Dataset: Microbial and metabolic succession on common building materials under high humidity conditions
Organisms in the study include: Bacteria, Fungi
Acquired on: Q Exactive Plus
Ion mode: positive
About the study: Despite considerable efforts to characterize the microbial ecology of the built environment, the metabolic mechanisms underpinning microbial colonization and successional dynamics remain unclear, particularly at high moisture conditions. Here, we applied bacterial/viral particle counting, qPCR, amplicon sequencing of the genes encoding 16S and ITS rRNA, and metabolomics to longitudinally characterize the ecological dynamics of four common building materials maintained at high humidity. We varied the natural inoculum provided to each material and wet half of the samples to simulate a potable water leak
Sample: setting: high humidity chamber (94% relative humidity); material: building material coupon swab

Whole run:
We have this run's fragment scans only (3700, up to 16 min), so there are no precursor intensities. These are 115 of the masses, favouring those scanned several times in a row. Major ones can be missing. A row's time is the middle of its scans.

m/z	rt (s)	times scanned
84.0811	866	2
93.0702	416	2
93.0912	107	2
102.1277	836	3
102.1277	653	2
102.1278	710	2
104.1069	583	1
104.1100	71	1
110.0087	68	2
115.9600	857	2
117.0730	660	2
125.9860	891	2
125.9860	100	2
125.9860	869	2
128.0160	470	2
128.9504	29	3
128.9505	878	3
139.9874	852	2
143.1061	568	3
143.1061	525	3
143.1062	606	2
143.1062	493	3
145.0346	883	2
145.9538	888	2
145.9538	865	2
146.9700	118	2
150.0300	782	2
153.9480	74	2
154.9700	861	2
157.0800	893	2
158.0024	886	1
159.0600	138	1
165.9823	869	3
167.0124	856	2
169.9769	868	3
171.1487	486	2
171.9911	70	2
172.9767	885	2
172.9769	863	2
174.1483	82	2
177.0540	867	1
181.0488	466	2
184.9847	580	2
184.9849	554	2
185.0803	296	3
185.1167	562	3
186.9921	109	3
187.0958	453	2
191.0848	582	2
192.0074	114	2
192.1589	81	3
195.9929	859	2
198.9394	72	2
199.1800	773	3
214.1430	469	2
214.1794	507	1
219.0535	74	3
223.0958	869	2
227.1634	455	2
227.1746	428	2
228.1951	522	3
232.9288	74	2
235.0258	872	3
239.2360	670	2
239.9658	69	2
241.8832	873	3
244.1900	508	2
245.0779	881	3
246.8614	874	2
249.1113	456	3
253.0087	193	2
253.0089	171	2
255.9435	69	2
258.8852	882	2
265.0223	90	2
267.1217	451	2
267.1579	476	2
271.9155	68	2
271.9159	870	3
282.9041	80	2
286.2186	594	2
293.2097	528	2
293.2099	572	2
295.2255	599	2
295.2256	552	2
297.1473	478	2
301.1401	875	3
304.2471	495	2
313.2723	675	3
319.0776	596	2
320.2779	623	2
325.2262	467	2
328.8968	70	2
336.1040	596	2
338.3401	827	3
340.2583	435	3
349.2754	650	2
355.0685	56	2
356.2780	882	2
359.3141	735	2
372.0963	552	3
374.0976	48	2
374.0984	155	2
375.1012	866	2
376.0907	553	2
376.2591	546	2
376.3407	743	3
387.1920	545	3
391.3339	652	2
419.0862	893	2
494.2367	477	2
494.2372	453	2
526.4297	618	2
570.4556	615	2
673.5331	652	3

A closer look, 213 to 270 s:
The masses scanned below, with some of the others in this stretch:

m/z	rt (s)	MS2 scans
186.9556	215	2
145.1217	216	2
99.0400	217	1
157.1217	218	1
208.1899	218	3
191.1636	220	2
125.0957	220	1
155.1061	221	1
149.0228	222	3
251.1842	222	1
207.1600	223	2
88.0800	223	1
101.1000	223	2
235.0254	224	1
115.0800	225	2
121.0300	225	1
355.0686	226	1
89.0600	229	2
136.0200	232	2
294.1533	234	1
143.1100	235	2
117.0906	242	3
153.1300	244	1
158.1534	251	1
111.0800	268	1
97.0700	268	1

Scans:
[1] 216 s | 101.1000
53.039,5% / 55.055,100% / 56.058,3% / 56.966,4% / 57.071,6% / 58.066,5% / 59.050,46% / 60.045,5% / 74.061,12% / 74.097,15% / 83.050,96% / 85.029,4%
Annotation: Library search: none. No confident formula.

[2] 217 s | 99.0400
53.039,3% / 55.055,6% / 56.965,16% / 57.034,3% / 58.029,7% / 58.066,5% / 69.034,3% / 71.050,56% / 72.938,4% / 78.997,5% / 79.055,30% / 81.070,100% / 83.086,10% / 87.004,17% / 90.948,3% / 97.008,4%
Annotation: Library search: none. No confident formula.

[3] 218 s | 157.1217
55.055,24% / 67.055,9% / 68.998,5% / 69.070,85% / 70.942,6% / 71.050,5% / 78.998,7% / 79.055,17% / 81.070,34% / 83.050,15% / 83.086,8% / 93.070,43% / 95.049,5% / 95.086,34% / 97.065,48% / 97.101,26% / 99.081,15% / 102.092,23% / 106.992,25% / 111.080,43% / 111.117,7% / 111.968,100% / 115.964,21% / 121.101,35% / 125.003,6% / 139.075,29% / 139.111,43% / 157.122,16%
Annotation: Ion C9H17O2+, likely [M+H]+ of C9H16O2; structure open.
Peak assignments: 55.055: C4H7+ (C5H10O2 lost) | 67.055: C5H7+ (C4H10O2 lost) | 69.070: C5H9+ (C4H8O2 lost) | 71.050: C4H7O+ (C5H10O lost) | 79.055: C6H7+ | 81.070: C6H9+ (C3H8O2 lost) | 83.050: C5H7O+ (C4H10O lost) | 83.086: C6H11+ (C3H6O2 lost) | 93.070: C7H9+ | 95.049: C6H7O+ | 95.086: C7H11+ (C2H6O2 lost) | 97.065: C6H9O+ (C3H8O lost) | 97.101: C7H13+ (C2H4O2 lost) | 99.081: C6H11O+ (C3H6O lost) | 111.080: C7H11O+ (C2H6O lost) | 111.117: C8H15+ (CH2O2 lost) | 121.101: C9H13+ (2 H2O lost) | 139.111: C9H15O+ (H2O lost) | 157.122: C9H17O2+ precursor
Chance of each structure for C9H16O2 [M+H]+: Delta-nonalactone, CCCCC1CCCC(=O)O1 (0.11) | Hept-trans-2-en-1-yl acetate, CCCCC=CCOC(C)=O (0.07) | Allyl hexanoate, C=CCOC(=O)CCCCC (0.07) | hex-2-en-1-yl propanoate, CCCC=CCOC(=O)CC (0.04) | not listed (0.71)

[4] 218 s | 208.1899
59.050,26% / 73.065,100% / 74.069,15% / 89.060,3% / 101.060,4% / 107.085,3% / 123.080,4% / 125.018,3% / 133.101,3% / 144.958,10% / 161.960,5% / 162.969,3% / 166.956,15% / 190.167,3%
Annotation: Ion C10H26NO3+, likely [M+NH4]+ of C10H22O3; structure open. This scan alone may not settle the call.
Peak assignments: 59.050: C3H7O+ | 73.065: C4H9O+ | 101.060: C5H9O2+

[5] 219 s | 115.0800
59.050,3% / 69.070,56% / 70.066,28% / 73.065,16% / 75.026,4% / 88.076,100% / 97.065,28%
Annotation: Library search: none. No confident formula.

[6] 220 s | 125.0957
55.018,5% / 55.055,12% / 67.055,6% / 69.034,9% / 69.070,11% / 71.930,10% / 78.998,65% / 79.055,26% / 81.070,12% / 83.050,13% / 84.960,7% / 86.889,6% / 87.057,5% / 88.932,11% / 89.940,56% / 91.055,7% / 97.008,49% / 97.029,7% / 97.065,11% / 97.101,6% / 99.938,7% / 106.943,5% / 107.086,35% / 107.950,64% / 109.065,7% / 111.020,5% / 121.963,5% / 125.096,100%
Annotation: The ion is C8H13O+. This scan alone may not settle the call. Some main peaks are unassigned, so the spectrum may be mixed.

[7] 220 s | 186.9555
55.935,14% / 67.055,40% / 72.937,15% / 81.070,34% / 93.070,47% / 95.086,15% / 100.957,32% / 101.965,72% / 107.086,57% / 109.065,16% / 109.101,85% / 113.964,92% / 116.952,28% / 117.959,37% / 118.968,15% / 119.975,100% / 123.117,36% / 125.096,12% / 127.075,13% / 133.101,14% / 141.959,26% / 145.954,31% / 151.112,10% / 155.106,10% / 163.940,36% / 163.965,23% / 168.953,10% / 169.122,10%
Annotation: Reads as inorganic or metal-containing ion.

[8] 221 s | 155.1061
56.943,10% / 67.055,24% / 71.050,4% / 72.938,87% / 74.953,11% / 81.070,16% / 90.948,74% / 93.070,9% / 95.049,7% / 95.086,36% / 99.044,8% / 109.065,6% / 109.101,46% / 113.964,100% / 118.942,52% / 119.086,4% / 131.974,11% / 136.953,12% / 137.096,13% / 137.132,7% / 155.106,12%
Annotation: Ion C9H15O2+, likely [M+H]+ of C9H14O2; structure open. Some main peaks are unassigned, so the spectrum may be mixed.

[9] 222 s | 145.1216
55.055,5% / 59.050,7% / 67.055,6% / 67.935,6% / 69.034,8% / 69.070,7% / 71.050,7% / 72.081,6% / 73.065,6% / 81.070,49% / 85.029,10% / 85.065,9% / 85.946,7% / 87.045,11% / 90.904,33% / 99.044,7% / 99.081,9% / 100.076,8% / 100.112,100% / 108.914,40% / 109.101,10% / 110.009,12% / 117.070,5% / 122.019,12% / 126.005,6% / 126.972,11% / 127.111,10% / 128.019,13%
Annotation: Ion C8H17O2+, likely [M+H]+ of C8H16O2; structure open. Some main peaks are unassigned, so the spectrum may be mixed.

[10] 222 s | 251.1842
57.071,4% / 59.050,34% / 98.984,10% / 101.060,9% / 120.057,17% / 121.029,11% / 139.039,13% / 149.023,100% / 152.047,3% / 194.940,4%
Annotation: Tentative composition C12H27O5+. The call may need more than this one scan. Some main peaks are unassigned, so the spectrum may be mixed.

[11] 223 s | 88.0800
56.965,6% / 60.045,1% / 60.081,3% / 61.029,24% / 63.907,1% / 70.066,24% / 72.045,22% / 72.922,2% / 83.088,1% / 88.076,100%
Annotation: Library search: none. No confident formula.

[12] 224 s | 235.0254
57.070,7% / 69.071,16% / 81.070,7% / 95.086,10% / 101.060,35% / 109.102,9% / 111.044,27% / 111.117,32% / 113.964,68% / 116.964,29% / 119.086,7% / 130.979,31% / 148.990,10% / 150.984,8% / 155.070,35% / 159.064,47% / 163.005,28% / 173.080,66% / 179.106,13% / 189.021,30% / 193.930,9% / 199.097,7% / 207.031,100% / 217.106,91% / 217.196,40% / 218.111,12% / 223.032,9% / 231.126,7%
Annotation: Probably not a sample metabolite as such: iron adduct ion, FeC7H15O5+.

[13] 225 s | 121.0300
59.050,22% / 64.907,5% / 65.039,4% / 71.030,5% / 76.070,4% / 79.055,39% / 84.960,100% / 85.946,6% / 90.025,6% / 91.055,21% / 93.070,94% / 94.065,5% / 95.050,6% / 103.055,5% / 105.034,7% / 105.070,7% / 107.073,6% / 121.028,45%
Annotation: Tentative composition C7H5O2+. Some main peaks are unassigned, so the spectrum may be mixed.

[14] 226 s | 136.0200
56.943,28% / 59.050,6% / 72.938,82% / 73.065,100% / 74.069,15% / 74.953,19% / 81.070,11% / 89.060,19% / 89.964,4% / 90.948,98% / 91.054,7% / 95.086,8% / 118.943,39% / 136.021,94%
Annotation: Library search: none. No confident formula. Fragments with one fitting formula: 59.050 C3H7O+.

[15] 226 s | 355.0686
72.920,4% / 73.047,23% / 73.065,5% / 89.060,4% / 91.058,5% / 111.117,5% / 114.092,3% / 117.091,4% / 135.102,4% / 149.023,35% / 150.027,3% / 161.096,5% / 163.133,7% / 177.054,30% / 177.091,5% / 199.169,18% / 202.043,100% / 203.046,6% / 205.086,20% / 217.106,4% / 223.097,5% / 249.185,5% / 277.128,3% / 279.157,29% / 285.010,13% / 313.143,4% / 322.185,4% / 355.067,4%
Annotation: Reads as siloxane background ion. This scan alone may not settle the call.

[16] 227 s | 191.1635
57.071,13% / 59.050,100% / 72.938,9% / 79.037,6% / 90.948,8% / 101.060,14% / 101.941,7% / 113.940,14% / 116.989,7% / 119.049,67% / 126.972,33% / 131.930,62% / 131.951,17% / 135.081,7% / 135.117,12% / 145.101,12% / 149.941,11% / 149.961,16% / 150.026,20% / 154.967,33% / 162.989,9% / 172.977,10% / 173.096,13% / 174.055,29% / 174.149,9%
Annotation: Ion C10H23O3+, likely [M+H]+ of C10H22O3; structure open. Some main peaks are unassigned, so the spectrum may be mixed.

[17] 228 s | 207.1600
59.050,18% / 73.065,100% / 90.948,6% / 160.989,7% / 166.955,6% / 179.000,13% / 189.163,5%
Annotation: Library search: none. No confident formula. Fragments with one fitting formula: 73.065 C4H9O+, 59.050 C3H7O+.

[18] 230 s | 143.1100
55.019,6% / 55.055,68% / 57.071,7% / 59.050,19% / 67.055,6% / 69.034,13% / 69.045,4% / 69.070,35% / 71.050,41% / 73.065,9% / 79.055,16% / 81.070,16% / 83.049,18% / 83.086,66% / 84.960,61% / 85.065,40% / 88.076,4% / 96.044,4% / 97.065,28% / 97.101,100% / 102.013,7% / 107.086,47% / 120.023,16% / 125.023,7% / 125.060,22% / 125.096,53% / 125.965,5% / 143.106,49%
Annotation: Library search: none. No confident formula.

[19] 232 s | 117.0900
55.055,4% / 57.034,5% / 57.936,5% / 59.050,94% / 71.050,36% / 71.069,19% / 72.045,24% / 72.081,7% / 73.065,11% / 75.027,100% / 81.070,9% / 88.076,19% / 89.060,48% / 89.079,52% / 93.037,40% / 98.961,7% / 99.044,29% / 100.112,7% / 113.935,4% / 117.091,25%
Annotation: The ion is C6H13O2+. Some main peaks are unassigned, so the spectrum may be mixed.

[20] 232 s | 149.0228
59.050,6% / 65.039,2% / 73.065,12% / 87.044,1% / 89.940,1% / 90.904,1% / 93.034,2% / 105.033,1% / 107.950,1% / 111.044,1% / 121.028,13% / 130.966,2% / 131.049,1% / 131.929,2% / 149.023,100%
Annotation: The ion is C8H5O3+.

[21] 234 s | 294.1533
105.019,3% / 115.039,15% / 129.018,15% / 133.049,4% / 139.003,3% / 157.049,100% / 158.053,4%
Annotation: [M+NH4]+ of C12H20O7, probably Triethyl citrate, CCOC(=O)CC(O)(CC(=O)OCC)C(=O)OCC.
Peak assignments: 115.039: C5H7O3+ (C7H17NO4 lost) | 129.018: C5H5O4+ | 133.049: C5H9O4+ (C7H15NO3 lost) | 157.049: C7H9O4+
Chance of each structure for C12H20O7 [M+NH4]+: Triethyl citrate, CCOC(=O)CC(O)(CC(=O)OCC)C(=O)OCC (0.88) | not listed (0.12)

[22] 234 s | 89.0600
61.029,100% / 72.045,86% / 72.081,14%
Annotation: Tentatively Ethyl acetate, CCOC(C)=O (C4H8O2, [M+H]+). This scan alone may not settle the call.
Peak assignments: 61.029: C2H5O2+ (C2H4 lost)
Chance of each structure for C4H8O2 [M+H]+: Ethyl acetate, CCOC(C)=O (0.66) | not listed (0.34)

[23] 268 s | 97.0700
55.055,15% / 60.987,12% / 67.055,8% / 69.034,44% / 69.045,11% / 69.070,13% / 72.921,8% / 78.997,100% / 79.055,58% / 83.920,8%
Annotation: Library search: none. No confident formula.

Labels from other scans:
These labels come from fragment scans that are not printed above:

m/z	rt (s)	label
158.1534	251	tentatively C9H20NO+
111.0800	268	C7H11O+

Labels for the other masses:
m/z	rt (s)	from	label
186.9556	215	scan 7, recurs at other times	probably an inorganic or metal-containing ion (perhaps background, or a peak's tail)
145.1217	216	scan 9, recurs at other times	probably C8H16O2 [M+H]+ (the spectrum may be mixed) (perhaps background, or a peak's tail)
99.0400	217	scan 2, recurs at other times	unknown (perhaps background, or a peak's tail)
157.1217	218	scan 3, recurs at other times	probably C9H16O2 [M+H]+ (perhaps background, or a peak's tail)
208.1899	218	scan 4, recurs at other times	probably C10H22O3 [M+NH4]+ (perhaps background, or a peak's tail)
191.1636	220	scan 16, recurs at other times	probably C10H22O3 [M+H]+ (the spectrum may be mixed) (perhaps background, or a peak's tail)
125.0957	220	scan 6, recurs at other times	probably C8H13O+ (the spectrum may be mixed) (perhaps background, or a peak's tail)
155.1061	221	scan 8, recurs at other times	probably C9H14O2 [M+H]+ (the spectrum may be mixed) (perhaps background, or a peak's tail)
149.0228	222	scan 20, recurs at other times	probably C8H5O3+ (perhaps background, or a peak's tail)
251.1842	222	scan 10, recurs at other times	tentatively C12H27O5+ (the spectrum may be mixed) (perhaps background, or a peak's tail)
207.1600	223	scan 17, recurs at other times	unknown (perhaps background, or a peak's tail)
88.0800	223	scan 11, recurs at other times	unknown (perhaps background, or a peak's tail)
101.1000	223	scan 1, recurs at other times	unknown (perhaps background, or a peak's tail)
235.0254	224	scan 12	probably an iron adduct ion
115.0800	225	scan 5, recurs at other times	unknown (perhaps background, or a peak's tail)
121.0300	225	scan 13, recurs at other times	tentatively C7H5O2+ (the spectrum may be mixed) (perhaps background, or a peak's tail)
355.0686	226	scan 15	probably a siloxane background ion
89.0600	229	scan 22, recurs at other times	tentatively Ethyl acetate, C4H8O2 [M+H]+, usually a lab contaminant (perhaps background, or a peak's tail)
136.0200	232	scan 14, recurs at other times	unknown (perhaps background, or a peak's tail)
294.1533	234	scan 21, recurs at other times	likely Triethyl citrate, C12H20O7 [M+NH4]+, usually a lab contaminant (perhaps background, or a peak's tail)
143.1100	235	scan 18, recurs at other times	unknown (perhaps background, or a peak's tail)
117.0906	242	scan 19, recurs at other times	probably C6H13O2+ (the spectrum may be mixed) (perhaps background, or a peak's tail)
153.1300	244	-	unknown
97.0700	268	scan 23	unknown